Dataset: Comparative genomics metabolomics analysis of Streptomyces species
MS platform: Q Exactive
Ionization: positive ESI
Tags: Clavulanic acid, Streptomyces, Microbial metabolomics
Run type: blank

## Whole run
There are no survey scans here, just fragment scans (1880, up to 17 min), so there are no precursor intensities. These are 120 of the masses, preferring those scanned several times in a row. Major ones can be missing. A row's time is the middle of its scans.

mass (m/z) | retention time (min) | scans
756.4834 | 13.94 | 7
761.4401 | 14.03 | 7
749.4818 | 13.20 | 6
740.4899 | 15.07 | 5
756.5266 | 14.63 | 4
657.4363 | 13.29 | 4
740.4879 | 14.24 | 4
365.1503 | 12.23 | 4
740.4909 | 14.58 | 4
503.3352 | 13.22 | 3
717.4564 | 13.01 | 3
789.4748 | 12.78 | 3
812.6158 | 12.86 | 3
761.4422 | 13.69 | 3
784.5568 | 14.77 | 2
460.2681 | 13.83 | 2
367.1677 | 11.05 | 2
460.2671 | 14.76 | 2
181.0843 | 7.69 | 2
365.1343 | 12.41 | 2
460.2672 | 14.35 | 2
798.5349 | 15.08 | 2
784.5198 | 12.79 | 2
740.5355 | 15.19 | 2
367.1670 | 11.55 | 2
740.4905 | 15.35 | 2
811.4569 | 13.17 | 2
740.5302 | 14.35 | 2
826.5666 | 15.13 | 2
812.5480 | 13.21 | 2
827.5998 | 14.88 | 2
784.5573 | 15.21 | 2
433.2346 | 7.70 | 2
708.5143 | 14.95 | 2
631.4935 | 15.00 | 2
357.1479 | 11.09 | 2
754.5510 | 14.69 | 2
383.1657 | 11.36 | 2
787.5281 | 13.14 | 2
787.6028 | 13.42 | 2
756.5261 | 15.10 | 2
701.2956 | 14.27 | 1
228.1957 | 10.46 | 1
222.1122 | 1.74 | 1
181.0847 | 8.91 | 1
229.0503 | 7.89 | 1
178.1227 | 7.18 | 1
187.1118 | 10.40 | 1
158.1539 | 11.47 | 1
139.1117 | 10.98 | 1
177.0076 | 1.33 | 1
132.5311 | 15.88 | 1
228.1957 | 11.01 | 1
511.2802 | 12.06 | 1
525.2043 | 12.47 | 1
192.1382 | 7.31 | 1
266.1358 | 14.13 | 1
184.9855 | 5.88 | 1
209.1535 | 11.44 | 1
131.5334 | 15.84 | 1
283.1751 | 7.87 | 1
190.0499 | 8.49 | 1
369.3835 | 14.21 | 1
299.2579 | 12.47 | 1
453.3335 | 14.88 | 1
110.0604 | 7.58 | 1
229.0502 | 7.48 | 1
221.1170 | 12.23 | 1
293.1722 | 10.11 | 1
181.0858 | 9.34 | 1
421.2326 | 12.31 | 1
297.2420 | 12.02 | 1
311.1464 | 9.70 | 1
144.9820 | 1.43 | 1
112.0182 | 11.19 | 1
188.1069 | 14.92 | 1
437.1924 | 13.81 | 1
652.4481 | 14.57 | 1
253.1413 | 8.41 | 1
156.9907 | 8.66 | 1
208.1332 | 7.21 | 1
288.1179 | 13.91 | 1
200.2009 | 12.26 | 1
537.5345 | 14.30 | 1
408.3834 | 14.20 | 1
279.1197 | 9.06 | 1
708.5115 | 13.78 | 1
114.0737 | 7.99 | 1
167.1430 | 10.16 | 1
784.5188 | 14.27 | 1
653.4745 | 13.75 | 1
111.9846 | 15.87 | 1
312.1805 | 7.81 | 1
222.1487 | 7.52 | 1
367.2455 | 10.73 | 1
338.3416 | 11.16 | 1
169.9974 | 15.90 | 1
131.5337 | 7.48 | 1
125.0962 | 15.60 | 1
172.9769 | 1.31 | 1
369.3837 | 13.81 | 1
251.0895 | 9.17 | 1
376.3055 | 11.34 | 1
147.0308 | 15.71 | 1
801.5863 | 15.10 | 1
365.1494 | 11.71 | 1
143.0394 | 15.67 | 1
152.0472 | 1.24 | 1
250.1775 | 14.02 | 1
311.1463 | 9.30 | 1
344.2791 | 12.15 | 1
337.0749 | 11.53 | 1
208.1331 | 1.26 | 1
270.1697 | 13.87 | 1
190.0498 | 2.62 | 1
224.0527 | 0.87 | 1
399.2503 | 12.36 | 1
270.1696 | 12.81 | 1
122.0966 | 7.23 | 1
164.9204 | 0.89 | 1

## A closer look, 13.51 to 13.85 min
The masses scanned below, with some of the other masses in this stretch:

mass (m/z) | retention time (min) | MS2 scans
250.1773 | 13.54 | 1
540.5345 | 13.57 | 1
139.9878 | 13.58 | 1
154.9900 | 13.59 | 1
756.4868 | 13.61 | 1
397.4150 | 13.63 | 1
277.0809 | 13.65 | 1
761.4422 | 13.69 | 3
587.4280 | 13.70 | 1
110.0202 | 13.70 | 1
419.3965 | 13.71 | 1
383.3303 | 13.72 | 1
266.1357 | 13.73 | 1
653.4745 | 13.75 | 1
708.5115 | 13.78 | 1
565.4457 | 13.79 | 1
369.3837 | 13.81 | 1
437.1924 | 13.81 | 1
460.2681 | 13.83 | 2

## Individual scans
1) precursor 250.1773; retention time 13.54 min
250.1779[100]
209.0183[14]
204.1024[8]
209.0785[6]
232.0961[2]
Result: Tentative composition C13H25NNaO2+. Another ion of the same compound would help confirm this.

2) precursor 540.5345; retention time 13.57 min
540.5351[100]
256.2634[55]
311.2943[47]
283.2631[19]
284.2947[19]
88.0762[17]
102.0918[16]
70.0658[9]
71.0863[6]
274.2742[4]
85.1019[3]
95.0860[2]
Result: Ion formula C34H70NO3+; adduct and structure open. Confidence 0.99.
Peaks:
  m/z 540.5351 C34H70NO3+ precursor
  m/z 311.2943 C20H39O2+
  m/z 284.2947 C18H38NO+
  m/z 283.2631 C18H35O2+
  m/z 274.2742 C16H36NO2+
  m/z 256.2634 C16H34NO+
  m/z 102.0918 C5H12NO+
  m/z 95.0860 C7H11+
  m/z 88.0762 C4H10NO+
  m/z 85.1019 C6H13+
  m/z 71.0863 C5H11+
  m/z 70.0658 C4H8N+

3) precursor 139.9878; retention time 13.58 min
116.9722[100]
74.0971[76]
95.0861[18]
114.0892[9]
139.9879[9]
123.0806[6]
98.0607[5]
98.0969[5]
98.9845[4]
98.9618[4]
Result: Likely inorganic or metal-containing ion. A better scan would help confirm this. Confidence 0.78.

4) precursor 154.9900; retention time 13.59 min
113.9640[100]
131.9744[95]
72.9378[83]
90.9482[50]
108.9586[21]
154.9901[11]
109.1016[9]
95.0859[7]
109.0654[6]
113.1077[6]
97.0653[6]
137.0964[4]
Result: Likely inorganic or metal-containing ion. Confidence 0.80.

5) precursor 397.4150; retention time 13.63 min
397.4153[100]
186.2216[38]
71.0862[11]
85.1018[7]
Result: C25H53N2O+; most likely C25H52N2O as [M+H]+. No structure assigned. Confidence 0.99.
Peaks:
  m/z 397.4153 C25H53N2O+ precursor
  m/z 186.2216 C12H28N+
  m/z 85.1018 C6H13+
  m/z 71.0862 C5H11+
Structure candidates for C25H52N2O [M+H]+, most likely first:
  0.49 1,3-didodecylurea, CCCCCCCCCCCCNC(=O)NCCCCCCCCCCCC
  0.51 not listed

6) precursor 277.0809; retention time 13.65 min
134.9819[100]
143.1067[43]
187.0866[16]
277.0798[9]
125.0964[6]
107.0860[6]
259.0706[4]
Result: C9H19NaO6P+; most likely C9H19O6P as [M+Na]+. No structure assigned. Confidence 0.82.
Peaks:
  m/z 277.0798 C9H19NaO6P+ precursor
  m/z 259.0706 C9H17NaO5P+ (loss of H2O)
  m/z 143.1067 C8H15O2+
  m/z 134.9819 CH5NaO4P+
  m/z 125.0964 C8H13O+
  m/z 107.0860 C8H11+

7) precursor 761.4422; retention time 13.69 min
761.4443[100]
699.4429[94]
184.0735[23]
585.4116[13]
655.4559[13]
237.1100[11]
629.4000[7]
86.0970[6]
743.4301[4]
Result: Tentative composition C40H66NaO12+. Another ion of the same compound would help confirm this.

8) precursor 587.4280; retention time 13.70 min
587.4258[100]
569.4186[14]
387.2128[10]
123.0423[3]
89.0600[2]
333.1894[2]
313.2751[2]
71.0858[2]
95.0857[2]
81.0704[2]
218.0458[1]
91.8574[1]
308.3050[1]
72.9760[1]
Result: Mass differences fit H2O to 569.4186. By mass alone: 95.0857 C7H11+, 89.0600 C4H9O2+, 81.0704 C6H9+, 71.0858 C5H11+. Ranked ion formulas (unconfirmed): C31H59N2O8+, score 0.29. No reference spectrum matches.

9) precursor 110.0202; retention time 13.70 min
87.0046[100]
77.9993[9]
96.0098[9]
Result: Likely inorganic or metal-containing ion. A better scan would help confirm this. Confidence 0.90.

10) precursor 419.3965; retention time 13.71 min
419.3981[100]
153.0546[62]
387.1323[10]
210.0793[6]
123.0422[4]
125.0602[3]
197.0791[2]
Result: Comes out with scan 5, and together they fit one molecule, C25H52N2O, as [M+H]+ there and [M+Na]+ here. The ion is then C25H52N2NaO+.

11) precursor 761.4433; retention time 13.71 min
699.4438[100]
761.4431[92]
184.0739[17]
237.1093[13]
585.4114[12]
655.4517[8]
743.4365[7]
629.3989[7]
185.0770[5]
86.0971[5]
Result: C40H66NaO12+; most likely C40H66O12 as [M+Na]+. No structure assigned. Another ion of the same compound would help confirm this. Confidence 0.71.
Peaks:
  m/z 761.4431 C40H66NaO12+ precursor
  m/z 743.4365 C40H64NaO11+ (loss of H2O)
  m/z 699.4438 C39H64NaO9+ (loss of CH2O3)

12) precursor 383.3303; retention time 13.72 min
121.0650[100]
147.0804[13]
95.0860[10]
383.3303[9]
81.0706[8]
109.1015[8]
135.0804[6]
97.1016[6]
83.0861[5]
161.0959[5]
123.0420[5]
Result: Tentative composition C27H43O+. A better scan would help confirm this. Confidence 0.60.
Peaks:
  m/z 383.3303 C27H43O+ precursor
  m/z 161.0959 C11H13O+
  m/z 147.0804 C10H11O+
  m/z 135.0804 C9H11O+
  m/z 121.0650 C8H9O+
  m/z 109.1015 C8H13+
  m/z 97.1016 C7H13+
  m/z 95.0860 C7H11+
  m/z 83.0861 C6H11+
  m/z 81.0706 C6H9+

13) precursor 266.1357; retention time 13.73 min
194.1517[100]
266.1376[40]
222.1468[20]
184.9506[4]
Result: Tentative composition C12H21NNaO4+. Confidence 0.89. Class: Carboxylic acids and derivatives.
Peaks:
  m/z 266.1376 C12H21NNaO4+ precursor
  m/z 222.1468 C11H21NNaO2+ (loss of CO2)
  m/z 194.1517 C10H21NNaO+ (loss of C2O3)

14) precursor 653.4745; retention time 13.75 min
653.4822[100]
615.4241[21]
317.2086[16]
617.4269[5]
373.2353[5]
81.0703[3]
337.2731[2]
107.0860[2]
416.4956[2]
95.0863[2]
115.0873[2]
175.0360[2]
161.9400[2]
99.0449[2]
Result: By mass alone: 115.0873 C5H11N2O+, 107.0860 C8H11+, 99.0449 C5H7O2+, 95.0863 C7H11+, 81.0703 C6H9+. No formula scored well. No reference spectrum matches.

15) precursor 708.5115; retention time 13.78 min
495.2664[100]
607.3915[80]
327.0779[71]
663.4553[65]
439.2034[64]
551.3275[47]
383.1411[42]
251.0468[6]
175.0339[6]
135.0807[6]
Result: Mass differences fit C2H7N to 663.4553. By mass alone: 135.0807 C9H11O+. No formula scored well. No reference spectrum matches.

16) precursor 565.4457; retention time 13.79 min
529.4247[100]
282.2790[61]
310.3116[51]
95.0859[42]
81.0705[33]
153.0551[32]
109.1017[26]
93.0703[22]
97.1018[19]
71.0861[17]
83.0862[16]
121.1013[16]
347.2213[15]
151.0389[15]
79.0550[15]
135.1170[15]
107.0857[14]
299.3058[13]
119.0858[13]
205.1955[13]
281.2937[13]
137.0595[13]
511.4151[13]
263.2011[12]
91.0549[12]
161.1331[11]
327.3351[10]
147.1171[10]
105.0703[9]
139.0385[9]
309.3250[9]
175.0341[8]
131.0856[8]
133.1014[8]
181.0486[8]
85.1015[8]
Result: Tentative composition C34H61O6+. Confidence 0.69.
Peaks:
  m/z 529.4247 C34H57O4+ (loss of 2 H2O)
  m/z 511.4151 C34H55O3+ (loss of 3 H2O)
  m/z 263.2011 C17H27O2+
  m/z 205.1955 C15H25+
  m/z 161.1331 C12H17+
  m/z 153.0551 C8H9O3+
  m/z 151.0389 C8H7O3+
  m/z 147.1171 C11H15+
  m/z 139.0385 C7H7O3+
  m/z 137.0595 C8H9O2+
  m/z 135.1170 C10H15+
  m/z 133.1014 C10H13+
  m/z 131.0856 C10H11+
  m/z 121.1013 C9H13+
  m/z 119.0858 C9H11+
  m/z 109.1017 C8H13+
  m/z 107.0857 C8H11+
  m/z 105.0703 C8H9+
  m/z 97.1018 C7H13+
  m/z 95.0859 C7H11+
  m/z 93.0703 C7H9+
  m/z 91.0549 C7H7+
  m/z 85.1015 C6H13+
  m/z 83.0862 C6H11+
  m/z 81.0705 C6H9+
  m/z 79.0550 C6H7+
  m/z 71.0861 C5H11+

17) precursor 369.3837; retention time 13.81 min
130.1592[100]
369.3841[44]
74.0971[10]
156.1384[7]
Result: C23H49N2O+; most likely C23H48N2O as [M+H]+. No structure assigned. Confidence 0.86. Class: Organic carbonic acids and derivatives.
Peaks:
  m/z 369.3841 C23H49N2O+ precursor
  m/z 156.1384 C9H18NO+
  m/z 130.1592 C8H20N+
  m/z 74.0971 C4H12N+
Structure candidates for C23H48N2O [M+H]+, most likely first:
  0.14 CCCCCCCCCCCCCCNC(=O)N(CCCC)CCCC (in silico)
  0.86 not listed

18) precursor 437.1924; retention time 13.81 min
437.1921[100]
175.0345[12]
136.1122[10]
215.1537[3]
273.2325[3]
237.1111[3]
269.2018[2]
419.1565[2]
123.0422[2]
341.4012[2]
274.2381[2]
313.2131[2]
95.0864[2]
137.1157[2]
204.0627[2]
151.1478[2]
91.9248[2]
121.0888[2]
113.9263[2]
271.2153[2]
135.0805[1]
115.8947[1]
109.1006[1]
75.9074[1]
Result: By mass alone: 136.1122 C9H14N+, 135.0805 C9H11O+. No formula scored well. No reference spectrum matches.

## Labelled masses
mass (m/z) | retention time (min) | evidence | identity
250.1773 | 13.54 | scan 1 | tentatively C13H25NNaO2+
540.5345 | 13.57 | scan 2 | C34H70NO3+
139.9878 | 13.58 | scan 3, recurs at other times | probably an inorganic or metal-containing ion (perhaps background, or a peak's tail)
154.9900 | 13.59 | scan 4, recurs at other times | probably an inorganic or metal-containing ion (perhaps background, or a peak's tail)
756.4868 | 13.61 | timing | probably [M+NH4]+ of the molecule that gives 761.4422 (C40H66O12)
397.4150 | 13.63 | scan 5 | probably C25H52N2O [M+H]+
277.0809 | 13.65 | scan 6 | probably C9H19O6P [M+Na]+
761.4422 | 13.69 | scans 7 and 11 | probably C40H66O12 [M+Na]+
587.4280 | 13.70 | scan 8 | not assigned
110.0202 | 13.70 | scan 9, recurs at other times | probably an inorganic or metal-containing ion (perhaps background, or a peak's tail)
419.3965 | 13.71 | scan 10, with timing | probably [M+Na]+ of the molecule that gives 397.4150 (C25H52N2O)
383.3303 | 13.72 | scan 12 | tentatively C27H43O+
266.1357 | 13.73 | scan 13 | tentatively C12H21NNaO4+
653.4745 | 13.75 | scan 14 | not assigned
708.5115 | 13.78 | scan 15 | not assigned
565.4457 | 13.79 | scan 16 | tentatively C34H61O6+
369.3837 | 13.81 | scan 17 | probably C23H48N2O [M+H]+
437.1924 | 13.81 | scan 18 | not assigned
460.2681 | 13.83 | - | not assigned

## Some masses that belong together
- At 13.63 min, 2 masses probably come from one molecule, C25H52N2O: 397.4150 [M+H]+ and 419.3965 [M+Na]+.
- At 13.69 min, 2 masses probably come from one molecule, C40H66O12: 761.4422 [M+Na]+ and 756.4868 [M+NH4]+.